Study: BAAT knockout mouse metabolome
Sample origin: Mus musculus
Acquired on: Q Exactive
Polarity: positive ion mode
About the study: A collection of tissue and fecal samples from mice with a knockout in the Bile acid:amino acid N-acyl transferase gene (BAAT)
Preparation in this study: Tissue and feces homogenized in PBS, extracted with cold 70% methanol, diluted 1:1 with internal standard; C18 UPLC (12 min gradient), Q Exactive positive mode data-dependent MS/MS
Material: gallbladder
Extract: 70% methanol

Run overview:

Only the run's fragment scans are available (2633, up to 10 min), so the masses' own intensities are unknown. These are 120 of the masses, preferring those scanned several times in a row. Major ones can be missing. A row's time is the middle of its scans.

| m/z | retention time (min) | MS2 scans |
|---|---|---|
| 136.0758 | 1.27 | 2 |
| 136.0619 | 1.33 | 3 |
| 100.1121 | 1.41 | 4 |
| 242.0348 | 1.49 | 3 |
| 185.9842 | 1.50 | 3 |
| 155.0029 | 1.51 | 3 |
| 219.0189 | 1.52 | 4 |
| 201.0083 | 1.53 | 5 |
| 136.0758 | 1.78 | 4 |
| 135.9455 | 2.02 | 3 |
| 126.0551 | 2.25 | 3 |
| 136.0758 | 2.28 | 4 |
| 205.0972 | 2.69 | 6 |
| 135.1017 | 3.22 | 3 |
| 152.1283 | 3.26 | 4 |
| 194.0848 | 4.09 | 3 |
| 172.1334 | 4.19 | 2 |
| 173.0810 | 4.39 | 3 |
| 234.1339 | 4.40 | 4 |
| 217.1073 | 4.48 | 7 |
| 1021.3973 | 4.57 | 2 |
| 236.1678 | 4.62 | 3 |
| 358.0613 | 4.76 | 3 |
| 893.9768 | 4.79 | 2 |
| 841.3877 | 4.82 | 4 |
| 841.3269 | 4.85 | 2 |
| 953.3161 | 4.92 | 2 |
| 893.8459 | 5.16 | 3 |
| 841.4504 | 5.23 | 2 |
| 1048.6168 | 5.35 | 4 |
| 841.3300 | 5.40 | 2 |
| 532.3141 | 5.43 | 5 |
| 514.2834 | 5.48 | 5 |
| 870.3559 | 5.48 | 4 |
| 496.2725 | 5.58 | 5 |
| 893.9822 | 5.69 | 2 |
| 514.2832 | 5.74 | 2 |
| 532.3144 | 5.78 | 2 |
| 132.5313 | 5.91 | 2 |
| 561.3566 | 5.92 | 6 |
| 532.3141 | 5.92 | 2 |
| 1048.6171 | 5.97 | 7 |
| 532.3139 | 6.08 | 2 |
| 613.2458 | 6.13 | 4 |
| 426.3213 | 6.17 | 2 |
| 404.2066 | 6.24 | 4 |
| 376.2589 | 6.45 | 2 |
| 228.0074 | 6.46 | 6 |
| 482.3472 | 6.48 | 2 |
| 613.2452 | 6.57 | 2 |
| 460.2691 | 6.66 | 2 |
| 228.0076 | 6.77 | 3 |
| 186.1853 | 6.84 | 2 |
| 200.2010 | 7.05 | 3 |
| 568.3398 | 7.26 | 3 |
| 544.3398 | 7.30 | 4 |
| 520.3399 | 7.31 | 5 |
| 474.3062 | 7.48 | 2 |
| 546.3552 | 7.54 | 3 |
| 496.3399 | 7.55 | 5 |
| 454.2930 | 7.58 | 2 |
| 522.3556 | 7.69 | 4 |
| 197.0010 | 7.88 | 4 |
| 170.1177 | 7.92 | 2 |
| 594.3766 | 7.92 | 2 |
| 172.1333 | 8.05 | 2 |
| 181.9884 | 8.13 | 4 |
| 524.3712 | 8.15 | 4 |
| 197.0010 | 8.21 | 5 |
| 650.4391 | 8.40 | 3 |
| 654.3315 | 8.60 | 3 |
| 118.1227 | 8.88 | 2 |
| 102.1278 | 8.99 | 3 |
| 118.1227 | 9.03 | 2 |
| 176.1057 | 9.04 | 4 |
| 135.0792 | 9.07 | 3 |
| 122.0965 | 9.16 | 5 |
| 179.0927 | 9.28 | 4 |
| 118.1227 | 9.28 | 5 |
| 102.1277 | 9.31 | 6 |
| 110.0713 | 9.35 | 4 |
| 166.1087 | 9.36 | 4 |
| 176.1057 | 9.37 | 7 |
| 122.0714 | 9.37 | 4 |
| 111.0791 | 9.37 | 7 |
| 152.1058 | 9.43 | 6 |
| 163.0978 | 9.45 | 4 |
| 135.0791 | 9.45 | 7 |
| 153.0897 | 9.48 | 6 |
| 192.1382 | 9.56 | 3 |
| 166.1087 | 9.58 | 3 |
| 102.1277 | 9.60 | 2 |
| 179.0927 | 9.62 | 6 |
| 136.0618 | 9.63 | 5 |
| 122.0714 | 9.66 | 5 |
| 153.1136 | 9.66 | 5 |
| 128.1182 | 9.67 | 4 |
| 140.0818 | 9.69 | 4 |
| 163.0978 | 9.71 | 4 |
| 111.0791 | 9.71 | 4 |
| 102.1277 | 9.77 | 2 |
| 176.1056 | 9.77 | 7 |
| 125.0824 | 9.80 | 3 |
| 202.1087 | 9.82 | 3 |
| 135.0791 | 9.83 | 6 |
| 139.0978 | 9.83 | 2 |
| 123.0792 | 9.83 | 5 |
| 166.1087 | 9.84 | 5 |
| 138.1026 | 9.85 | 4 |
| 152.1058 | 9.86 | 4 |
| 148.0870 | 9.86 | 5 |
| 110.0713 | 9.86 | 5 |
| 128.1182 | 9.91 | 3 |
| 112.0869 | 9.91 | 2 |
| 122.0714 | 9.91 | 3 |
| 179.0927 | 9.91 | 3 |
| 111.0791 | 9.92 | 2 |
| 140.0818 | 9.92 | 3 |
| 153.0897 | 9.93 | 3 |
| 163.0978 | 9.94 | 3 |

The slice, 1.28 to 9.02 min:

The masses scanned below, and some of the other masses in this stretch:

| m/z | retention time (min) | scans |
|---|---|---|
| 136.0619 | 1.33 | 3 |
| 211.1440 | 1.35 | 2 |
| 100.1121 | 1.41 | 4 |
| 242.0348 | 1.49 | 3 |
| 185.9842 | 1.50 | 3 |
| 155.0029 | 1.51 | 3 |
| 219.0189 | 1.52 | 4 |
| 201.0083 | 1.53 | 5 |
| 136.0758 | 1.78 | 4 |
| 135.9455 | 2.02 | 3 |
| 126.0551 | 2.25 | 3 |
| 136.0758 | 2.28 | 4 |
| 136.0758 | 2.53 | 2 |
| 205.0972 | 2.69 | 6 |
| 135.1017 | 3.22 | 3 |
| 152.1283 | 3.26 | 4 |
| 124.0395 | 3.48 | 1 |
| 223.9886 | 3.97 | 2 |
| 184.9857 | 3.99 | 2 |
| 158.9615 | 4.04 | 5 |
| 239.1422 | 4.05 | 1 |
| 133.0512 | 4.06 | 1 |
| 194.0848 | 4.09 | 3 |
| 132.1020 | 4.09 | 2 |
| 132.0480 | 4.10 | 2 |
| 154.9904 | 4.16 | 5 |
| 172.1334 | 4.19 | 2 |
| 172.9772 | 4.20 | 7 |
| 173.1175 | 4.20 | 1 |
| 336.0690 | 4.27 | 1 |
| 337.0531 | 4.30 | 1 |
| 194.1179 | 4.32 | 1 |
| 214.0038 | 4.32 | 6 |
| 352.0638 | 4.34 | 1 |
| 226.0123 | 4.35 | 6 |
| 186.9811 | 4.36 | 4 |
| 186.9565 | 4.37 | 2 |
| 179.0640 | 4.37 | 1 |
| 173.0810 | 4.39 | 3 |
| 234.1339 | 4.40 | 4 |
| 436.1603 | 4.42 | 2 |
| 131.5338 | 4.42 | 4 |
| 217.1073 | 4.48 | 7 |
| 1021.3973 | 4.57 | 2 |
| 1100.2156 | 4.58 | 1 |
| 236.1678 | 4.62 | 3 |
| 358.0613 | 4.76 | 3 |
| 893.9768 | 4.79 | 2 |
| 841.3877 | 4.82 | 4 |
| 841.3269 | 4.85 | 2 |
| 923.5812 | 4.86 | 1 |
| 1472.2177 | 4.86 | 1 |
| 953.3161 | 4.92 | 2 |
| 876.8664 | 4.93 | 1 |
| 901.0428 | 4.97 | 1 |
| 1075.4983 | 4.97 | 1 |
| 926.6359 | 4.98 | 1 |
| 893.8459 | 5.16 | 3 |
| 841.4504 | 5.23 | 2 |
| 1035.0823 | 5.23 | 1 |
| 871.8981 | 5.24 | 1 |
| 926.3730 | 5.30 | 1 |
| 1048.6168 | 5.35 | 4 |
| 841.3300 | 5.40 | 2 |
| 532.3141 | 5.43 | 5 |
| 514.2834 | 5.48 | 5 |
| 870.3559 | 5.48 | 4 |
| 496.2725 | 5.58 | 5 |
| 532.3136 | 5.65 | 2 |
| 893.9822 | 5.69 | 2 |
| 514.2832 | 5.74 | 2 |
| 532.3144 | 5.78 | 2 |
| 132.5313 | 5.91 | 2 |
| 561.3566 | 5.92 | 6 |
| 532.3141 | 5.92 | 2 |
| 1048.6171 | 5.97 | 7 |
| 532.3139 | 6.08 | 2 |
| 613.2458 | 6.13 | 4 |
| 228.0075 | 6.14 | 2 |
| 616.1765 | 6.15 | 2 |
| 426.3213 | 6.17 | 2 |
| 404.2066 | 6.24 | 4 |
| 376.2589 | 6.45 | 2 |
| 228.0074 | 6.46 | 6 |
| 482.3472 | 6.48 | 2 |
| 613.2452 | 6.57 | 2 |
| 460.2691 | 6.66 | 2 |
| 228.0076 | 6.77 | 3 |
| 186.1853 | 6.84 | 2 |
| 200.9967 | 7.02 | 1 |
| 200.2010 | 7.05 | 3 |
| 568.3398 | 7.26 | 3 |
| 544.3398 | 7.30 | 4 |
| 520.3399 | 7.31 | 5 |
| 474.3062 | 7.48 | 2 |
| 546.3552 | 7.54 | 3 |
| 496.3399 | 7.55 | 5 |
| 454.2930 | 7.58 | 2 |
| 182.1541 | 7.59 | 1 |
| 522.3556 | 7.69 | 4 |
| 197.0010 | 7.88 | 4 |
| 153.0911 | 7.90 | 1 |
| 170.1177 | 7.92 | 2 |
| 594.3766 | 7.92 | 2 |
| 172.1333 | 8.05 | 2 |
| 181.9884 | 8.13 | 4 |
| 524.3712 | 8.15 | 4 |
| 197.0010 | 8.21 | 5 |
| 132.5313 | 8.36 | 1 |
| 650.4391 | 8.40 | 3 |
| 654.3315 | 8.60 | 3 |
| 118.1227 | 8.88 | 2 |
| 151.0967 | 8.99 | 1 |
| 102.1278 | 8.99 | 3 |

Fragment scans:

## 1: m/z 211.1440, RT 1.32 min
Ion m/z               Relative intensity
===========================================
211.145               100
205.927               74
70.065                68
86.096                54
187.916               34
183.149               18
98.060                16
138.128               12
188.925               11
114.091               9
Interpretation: Mass differences fit CO to 183.149. Ion formula C11H19N2O2+; adduct and structure open. (p = 0.99) Class: Carboxylic acids and derivatives.

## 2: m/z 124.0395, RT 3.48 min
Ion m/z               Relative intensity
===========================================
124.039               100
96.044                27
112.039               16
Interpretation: Ion formula C6H6NO2+; adduct and structure open. (p = 0.99)

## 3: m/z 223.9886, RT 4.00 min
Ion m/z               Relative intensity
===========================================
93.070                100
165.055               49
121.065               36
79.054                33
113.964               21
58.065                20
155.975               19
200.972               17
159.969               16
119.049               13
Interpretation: No confident formula. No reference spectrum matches.

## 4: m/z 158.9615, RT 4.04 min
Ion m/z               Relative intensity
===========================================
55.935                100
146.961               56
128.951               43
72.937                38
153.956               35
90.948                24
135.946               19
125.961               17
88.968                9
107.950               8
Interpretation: Reads as salt cluster ion. (p = 0.80)

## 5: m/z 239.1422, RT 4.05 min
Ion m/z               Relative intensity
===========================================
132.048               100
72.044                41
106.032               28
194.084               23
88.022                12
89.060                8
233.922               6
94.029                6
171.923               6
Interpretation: Mass differences fit C2H7N to 194.084. Fragments with one fitting formula: 89.060 C4H9O2+. Ranked ion formulas (unconfirmed): C9H23N2O3S+ 0.18. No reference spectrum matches.

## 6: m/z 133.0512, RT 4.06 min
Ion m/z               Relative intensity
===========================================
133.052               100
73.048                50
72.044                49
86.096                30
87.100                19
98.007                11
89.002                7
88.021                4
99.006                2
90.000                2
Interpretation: Fragments with one fitting formula: 72.044 C3H6NO+. No confident formula. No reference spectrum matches.

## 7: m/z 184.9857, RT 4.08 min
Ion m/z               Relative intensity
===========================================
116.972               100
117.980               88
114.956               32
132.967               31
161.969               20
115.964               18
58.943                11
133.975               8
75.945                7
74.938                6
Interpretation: Reads as inorganic or metal-containing ion. (p = 0.80)

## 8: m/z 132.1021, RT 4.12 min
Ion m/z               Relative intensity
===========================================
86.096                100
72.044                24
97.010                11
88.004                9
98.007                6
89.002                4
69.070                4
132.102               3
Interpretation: Mass differences fit CH2O2 to 86.096. Tentatively Leucine, CC(C)CC(N)C(=O)O or a related isomer (C6H13NO2, [M+H]+). (p = 0.68) Class: Carboxylic acids and derivatives.

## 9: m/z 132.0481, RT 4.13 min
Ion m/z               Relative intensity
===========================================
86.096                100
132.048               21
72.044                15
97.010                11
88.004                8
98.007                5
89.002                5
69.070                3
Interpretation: Fragments with one fitting formula: 72.044 C3H6NO+. No confident formula. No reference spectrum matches.

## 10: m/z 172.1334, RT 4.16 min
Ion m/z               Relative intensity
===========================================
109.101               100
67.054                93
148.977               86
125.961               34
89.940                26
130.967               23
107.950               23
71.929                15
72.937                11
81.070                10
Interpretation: Fragments: 109.101 C8H13+, 67.054 C5H7+. C9H18NO2+; most likely C9H14O2 as [M+NH4]+. No structure assigned. Some main peaks are unassigned, so the spectrum may be mixed.

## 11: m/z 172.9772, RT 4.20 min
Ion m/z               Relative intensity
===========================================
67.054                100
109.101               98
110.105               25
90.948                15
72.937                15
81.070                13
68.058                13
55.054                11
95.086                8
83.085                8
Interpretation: Reads as inorganic or metal-containing ion. This scan alone may not settle the call. (p = 0.78)

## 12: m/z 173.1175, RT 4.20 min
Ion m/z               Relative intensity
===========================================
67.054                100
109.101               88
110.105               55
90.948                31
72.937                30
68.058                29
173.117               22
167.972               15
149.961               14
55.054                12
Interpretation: Mass differences fit CH2O2 + H2O to 109.101. Fragment formulas: 109.101 C8H13+, 67.054 C5H7+. C9H17O3+; most likely C9H16O3 as [M+H]+. No structure assigned. (p = 0.72)

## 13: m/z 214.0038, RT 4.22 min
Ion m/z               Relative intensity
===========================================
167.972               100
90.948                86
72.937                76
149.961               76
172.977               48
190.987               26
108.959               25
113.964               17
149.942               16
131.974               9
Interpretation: Reads as inorganic or metal-containing ion. (p = 0.80)

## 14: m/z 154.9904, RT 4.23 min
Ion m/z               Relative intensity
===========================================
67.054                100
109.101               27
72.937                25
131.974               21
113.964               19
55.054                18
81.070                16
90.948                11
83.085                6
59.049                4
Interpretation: Likely iron adduct ion: FeC4H7N2O+. (p = 0.94)

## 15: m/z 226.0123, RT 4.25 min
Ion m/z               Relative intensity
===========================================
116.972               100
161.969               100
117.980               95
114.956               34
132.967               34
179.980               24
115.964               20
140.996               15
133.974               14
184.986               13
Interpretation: Reads as inorganic or metal-containing ion. (p = 0.80)

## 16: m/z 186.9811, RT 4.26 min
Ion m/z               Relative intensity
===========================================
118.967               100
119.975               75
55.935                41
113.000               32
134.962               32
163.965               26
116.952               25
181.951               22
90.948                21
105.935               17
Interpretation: Reads as inorganic or metal-containing ion. (p = 0.80)

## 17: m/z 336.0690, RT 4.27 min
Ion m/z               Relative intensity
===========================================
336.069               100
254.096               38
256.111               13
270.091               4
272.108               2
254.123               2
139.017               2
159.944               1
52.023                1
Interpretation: Mass differences fit SO3 to 256.111. C19H14NO3S+; most likely C19H13NO3S as [M+H]+. No structure assigned. (p = 0.73).
Candidates for C19H13NO3S [M+H]+, with the chance of each:
2-phenanthridin-6-ylbenzenesulfonic acid, O=S(=O)(O)c1ccccc1-c1nc2ccccc2c2ccccc12 8%
3-benzo[b]quinolizin-5-ium-11-ylbenzenesulfonic acid, O=S(=O)([O-])c1cccc(-c2c3ccccc3c[n+]3ccccc23)c1 4%
O=S(=O)(O)c1c2ccccc2c(-c2ccccn2)c2ccccc12 (in silico) 3%
not listed 85%

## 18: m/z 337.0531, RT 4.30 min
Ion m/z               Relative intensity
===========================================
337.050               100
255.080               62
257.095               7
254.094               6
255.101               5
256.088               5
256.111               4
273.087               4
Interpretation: Mass differences fit SO3 to 257.095. Ranked ion formulas (unconfirmed): C19H13O4S+ 0.71. If right, neutral C19H12O4S, [M+H]+. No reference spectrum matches.

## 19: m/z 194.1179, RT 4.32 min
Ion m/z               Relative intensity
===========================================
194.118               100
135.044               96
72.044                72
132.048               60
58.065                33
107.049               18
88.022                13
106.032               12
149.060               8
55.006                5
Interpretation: Mass differences fit C3H9N to 135.044. C11H16NO2+; most likely C11H15NO2 as [M+H]+. No structure assigned. This scan alone may not settle the call. (p = 0.75).
Candidates for C11H15NO2 [M+H]+, with the chance of each:
2-phenyl-2-(propylamino)acetic acid, CCCNC(C(=O)O)c1ccccc1 12%
not listed 88%

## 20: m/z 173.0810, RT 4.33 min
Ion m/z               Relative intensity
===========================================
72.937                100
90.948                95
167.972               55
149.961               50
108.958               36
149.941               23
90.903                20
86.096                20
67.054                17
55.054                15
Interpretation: Fragments with one fitting formula: 67.054 C5H7+, 55.054 C4H7+. No confident formula. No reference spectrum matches.

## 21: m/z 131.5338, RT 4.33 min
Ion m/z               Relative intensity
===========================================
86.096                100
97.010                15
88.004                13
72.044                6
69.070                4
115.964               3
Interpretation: No confident formula. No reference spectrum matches.

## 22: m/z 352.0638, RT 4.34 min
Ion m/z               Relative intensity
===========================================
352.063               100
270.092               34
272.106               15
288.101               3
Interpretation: Mass differences fit SO3 to 272.106. Tentative composition C19H14NO4S+. (p = 0.88)

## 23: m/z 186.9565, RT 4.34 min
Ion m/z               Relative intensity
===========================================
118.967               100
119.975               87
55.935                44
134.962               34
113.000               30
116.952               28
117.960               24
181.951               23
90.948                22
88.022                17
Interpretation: Reads as inorganic or metal-containing ion. (p = 0.80)

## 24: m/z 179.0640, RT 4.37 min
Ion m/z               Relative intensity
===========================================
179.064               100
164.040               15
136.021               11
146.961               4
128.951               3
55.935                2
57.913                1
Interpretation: C9H11N2S+; most likely C9H10N2S as [M+H]+. No structure assigned. (p = 0.72).
Candidates for C9H10N2S [M+H]+, with the chance of each:
N,N-dimethyl-1,3-benzothiazol-2-amine, CN(C)c1nc2ccccc2s1 50%
not listed 50%

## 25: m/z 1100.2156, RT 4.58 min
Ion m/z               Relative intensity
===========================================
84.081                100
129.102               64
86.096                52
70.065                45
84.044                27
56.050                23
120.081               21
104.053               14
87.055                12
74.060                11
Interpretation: Fragments with one fitting formula: 129.102 C6H13N2O+, 86.096 C5H12N+, 84.081 C5H10N+, 84.044 C4H6NO+, 70.065 C4H8N+. Commonly read as 86.096 (leucine or isoleucine immonium), 84.081 (lysine or pipecolate immonium), 84.044 (glutamate or glutamine fragment), though other structures fit. No confident formula. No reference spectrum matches.

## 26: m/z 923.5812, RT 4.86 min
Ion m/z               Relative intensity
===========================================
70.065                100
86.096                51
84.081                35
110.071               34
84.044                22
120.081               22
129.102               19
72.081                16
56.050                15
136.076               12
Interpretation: Fragments with one fitting formula: 110.071 C5H8N3+, 86.096 C5H12N+, 84.081 C5H10N+, 84.044 C4H6NO+, 70.065 C4H8N+. Commonly read as 110.071 (histidine immonium), 86.096 (leucine or isoleucine immonium), 84.081 (lysine or pipecolate immonium), though other structures fit. No confident formula. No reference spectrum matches.

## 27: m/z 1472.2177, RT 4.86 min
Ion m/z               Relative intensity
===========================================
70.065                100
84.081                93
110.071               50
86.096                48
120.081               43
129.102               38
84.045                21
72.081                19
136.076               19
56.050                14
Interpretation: Fragments with one fitting formula: 120.081 C8H10N+, 110.071 C5H8N3+, 86.096 C5H12N+, 84.081 C5H10N+, 70.065 C4H8N+. Commonly read as 120.081 (phenylalanine immonium), 110.071 (histidine immonium), 86.096 (leucine or isoleucine immonium), though other structures fit. No confident formula. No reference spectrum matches.

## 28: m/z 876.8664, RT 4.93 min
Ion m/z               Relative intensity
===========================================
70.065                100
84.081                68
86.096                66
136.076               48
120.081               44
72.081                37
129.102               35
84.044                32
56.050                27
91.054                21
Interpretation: Fragments with one fitting formula: 136.076 C8H10NO+, 120.081 C8H10N+, 86.096 C5H12N+, 84.081 C5H10N+, 70.065 C4H8N+. Commonly read as 136.076 (tyrosine immonium), 120.081 (phenylalanine immonium), 86.096 (leucine or isoleucine immonium), though other structures fit. No confident formula. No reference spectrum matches.

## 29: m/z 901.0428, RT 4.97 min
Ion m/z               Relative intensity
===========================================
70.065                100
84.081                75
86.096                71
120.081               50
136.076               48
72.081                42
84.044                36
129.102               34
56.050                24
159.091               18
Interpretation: Fragments with one fitting formula: 136.076 C8H10NO+, 120.081 C8H10N+, 86.096 C5H12N+, 84.081 C5H10N+, 70.065 C4H8N+. Commonly read as 136.076 (tyrosine immonium), 120.081 (phenylalanine immonium), 86.096 (leucine or isoleucine immonium), though other structures fit. No confident formula. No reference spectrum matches.

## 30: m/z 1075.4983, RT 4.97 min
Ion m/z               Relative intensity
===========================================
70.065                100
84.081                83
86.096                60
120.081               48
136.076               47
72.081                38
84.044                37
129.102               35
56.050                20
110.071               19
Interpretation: Fragments with one fitting formula: 136.076 C8H10NO+, 120.081 C8H10N+, 86.096 C5H12N+, 84.081 C5H10N+, 70.065 C4H8N+. Commonly read as 136.076 (tyrosine immonium), 120.081 (phenylalanine immonium), 86.096 (leucine or isoleucine immonium), though other structures fit. No confident formula. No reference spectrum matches.

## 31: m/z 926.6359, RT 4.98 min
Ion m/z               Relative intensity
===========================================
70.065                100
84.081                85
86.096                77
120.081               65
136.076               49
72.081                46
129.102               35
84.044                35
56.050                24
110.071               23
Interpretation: Fragments with one fitting formula: 136.076 C8H10NO+, 120.081 C8H10N+, 86.096 C5H12N+, 84.081 C5H10N+, 70.065 C4H8N+. Commonly read as 136.076 (tyrosine immonium), 120.081 (phenylalanine immonium), 86.096 (leucine or isoleucine immonium), though other structures fit. No confident formula. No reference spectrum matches.

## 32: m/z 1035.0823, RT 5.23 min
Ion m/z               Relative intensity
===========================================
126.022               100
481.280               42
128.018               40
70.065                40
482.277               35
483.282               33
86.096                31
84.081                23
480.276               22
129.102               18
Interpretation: Fragments with one fitting formula: 129.102 C6H13N2O+, 86.096 C5H12N+, 84.081 C5H10N+, 70.065 C4H8N+. Commonly read as 86.096 (leucine or isoleucine immonium), 84.081 (lysine or pipecolate immonium), 70.065 (proline immonium), though other structures fit. No confident formula. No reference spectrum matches.

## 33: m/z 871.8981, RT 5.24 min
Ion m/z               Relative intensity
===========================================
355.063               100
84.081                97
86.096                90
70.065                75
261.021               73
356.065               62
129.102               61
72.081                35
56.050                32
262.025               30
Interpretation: Fragments with one fitting formula: 129.102 C6H13N2O+, 86.096 C5H12N+, 84.081 C5H10N+, 72.081 C4H10N+, 70.065 C4H8N+. Commonly read as 86.096 (leucine or isoleucine immonium), 84.081 (lysine or pipecolate immonium), 70.065 (proline immonium), though other structures fit. No confident formula. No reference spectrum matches.

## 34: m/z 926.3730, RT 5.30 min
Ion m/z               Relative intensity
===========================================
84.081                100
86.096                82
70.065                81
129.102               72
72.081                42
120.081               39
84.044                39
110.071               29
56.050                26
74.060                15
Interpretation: Fragments with one fitting formula: 129.102 C6H13N2O+, 86.096 C5H12N+, 84.081 C5H10N+, 72.081 C4H10N+, 70.065 C4H8N+. Commonly read as 86.096 (leucine or isoleucine immonium), 84.081 (lysine or pipecolate immonium), 70.065 (proline immonium), though other structures fit. No confident formula. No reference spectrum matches.

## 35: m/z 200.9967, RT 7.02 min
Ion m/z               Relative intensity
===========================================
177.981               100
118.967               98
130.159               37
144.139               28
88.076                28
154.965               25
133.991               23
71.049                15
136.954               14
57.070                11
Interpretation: Reads as inorganic or metal-containing ion. This scan alone may not settle the call. (p = 0.78)

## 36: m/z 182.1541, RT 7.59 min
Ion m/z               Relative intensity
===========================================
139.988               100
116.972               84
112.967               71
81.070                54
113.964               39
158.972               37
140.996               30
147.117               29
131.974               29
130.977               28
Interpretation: Mass differences fit H2O + NH3 to 147.117. Tentative composition C11H20NO+. Some main peaks are unassigned, so the spectrum may be mixed.

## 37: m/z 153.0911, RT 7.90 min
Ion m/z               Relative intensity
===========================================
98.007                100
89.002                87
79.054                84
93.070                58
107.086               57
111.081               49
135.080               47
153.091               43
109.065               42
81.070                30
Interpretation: Mass differences fit H2O to 135.080, C2H2O to 111.081, CH2O2 to 107.086, C2H4O2 to 93.070. Ion formula C9H13O2+; adduct and structure open. (p = 1.00)

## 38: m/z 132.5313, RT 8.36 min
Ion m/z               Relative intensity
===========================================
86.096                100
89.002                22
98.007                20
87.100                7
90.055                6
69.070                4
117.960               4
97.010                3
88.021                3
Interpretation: No confident formula. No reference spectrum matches.

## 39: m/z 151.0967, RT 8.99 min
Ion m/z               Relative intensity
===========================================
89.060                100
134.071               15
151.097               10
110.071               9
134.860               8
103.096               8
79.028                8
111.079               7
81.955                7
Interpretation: Likely Triethylene glycol, OCCOCCOCCO (C6H14O4, [M+H]+). (p = 0.74). Class: Organooxygen compounds.
Candidates for C6H14O4 [M+H]+, with the chance of each:
Triethylene glycol, OCCOCCOCCO 74%
not listed 26%

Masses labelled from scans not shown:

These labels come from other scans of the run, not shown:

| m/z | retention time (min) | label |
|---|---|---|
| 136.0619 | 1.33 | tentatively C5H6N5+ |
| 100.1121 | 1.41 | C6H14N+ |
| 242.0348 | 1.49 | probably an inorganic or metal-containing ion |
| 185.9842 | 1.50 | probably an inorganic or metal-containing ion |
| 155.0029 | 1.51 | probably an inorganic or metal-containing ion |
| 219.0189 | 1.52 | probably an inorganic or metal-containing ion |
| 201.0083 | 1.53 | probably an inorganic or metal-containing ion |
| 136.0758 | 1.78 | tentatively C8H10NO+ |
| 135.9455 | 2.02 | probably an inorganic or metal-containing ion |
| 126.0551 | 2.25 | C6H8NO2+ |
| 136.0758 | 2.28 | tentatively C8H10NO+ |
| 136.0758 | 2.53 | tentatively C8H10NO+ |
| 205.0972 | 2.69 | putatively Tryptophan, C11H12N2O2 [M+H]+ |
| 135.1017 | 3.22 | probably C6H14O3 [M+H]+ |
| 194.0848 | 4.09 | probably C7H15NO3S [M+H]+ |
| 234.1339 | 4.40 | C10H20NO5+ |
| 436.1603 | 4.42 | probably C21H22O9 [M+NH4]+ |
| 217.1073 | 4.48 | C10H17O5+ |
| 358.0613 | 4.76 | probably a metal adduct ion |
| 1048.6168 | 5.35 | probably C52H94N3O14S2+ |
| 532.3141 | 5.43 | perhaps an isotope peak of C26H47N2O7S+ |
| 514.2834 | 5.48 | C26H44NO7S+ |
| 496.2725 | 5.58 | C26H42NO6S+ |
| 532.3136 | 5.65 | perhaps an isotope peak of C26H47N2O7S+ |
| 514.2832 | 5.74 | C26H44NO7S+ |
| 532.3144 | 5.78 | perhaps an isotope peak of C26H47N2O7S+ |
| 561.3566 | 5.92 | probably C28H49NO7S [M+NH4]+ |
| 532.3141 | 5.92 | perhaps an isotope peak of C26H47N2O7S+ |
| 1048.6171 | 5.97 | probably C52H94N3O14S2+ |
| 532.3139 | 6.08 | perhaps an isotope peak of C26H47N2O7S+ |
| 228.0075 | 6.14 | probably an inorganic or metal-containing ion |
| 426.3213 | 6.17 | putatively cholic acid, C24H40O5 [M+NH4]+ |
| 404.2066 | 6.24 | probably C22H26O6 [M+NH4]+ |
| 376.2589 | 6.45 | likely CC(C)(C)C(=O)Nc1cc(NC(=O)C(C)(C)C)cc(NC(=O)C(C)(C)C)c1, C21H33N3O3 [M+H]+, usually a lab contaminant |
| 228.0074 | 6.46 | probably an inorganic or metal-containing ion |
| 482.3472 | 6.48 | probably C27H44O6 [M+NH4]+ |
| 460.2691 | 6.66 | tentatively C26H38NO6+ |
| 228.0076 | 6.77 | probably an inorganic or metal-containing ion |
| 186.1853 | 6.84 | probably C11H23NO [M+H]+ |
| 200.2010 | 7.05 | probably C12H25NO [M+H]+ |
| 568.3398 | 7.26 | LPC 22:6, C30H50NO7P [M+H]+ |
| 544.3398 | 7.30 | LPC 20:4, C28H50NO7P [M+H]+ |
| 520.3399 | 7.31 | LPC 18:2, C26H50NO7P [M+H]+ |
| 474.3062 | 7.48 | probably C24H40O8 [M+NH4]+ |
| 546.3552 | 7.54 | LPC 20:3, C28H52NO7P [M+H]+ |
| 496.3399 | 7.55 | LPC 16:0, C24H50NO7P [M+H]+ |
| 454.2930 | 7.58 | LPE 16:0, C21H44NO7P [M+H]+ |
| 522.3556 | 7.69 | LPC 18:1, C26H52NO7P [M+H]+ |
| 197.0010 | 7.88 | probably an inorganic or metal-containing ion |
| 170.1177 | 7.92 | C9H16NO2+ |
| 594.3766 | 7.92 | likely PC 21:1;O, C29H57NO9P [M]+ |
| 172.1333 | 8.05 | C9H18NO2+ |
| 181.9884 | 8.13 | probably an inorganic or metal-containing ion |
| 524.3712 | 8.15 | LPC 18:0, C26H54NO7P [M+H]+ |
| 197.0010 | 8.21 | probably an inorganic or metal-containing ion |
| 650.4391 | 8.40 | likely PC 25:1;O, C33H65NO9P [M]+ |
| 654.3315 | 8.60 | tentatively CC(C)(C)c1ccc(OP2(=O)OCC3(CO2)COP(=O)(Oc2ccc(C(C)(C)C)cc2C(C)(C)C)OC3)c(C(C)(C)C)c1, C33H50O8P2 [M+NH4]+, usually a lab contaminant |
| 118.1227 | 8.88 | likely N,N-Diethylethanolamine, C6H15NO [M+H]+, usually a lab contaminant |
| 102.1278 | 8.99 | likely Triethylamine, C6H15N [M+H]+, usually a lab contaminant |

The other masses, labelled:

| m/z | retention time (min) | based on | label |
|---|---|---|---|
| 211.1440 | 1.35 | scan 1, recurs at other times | C11H19N2O2+ (perhaps background, or a peak's tail) |
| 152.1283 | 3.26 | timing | probably [M+NH4]+ of the molecule that gives 135.1017 (C6H14O3) |
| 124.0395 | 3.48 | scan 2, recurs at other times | C6H6NO2+ (perhaps background, or a peak's tail) |
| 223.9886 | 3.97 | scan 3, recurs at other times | unassigned (perhaps background, or a peak's tail) |
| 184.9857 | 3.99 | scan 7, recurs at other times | probably an inorganic or metal-containing ion (perhaps background, or a peak's tail) |
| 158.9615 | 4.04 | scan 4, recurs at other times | probably a salt cluster ion (perhaps background, or a peak's tail) |
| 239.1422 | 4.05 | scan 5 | unassigned |
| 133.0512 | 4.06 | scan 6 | unassigned |
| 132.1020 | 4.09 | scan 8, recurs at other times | tentatively Leucine or an isomer, C6H13NO2 [M+H]+ (perhaps background, or a peak's tail) |
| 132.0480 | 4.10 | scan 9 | unassigned |
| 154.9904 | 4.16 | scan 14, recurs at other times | probably an iron adduct ion (perhaps background, or a peak's tail) |
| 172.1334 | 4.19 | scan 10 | probably C9H14O2 [M+NH4]+ (the spectrum may be mixed) |
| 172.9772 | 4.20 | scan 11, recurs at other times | probably an inorganic or metal-containing ion (perhaps background, or a peak's tail) |
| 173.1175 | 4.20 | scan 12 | probably C9H16O3 [M+H]+ |
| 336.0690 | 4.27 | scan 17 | probably C19H13NO3S [M+H]+ |
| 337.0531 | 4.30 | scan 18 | unassigned |
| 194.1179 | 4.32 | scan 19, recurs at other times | probably C11H15NO2 [M+H]+ (perhaps background, or a peak's tail) |
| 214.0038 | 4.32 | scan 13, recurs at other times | probably an inorganic or metal-containing ion (perhaps background, or a peak's tail) |
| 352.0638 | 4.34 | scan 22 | tentatively C19H14NO4S+ |
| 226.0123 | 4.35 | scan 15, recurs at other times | probably an inorganic or metal-containing ion (perhaps background, or a peak's tail) |
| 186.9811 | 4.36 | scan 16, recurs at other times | probably an inorganic or metal-containing ion (perhaps background, or a peak's tail) |
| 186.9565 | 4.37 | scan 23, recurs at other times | probably an inorganic or metal-containing ion (perhaps background, or a peak's tail) |
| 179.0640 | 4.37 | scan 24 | probably C9H10N2S [M+H]+ |
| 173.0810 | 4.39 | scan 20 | unassigned |
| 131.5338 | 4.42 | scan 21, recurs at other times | unassigned (perhaps background, or a peak's tail) |
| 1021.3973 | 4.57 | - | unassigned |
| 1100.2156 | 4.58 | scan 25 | unassigned |
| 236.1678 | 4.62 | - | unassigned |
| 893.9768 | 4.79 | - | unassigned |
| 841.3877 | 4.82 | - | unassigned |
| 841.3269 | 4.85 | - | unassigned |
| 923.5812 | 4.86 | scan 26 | unassigned |
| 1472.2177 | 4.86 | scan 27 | unassigned |
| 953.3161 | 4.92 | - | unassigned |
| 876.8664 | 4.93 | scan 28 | unassigned |
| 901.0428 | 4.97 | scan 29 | unassigned |
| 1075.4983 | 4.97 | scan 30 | unassigned |
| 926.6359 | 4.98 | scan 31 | unassigned |
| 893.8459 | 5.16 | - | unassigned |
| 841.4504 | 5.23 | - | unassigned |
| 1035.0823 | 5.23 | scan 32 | unassigned |
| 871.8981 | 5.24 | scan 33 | unassigned |
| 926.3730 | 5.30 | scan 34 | unassigned |
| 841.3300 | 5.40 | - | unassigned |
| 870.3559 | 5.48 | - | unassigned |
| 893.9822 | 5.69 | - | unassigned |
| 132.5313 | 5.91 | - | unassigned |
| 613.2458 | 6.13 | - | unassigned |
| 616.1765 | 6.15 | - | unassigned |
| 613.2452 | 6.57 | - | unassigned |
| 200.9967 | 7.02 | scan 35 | probably an inorganic or metal-containing ion |
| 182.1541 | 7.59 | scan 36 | tentatively C11H20NO+ (the spectrum may be mixed) |
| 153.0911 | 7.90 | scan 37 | C9H13O2+ |
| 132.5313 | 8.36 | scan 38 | unassigned |
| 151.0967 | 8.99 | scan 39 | likely Triethylene glycol, C6H14O4 [M+H]+, usually a lab contaminant |

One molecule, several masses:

- At 3.22 min, 2 masses probably come from one molecule, C6H14O3: 135.1017 [M+H]+ and 152.1283 [M+NH4]+.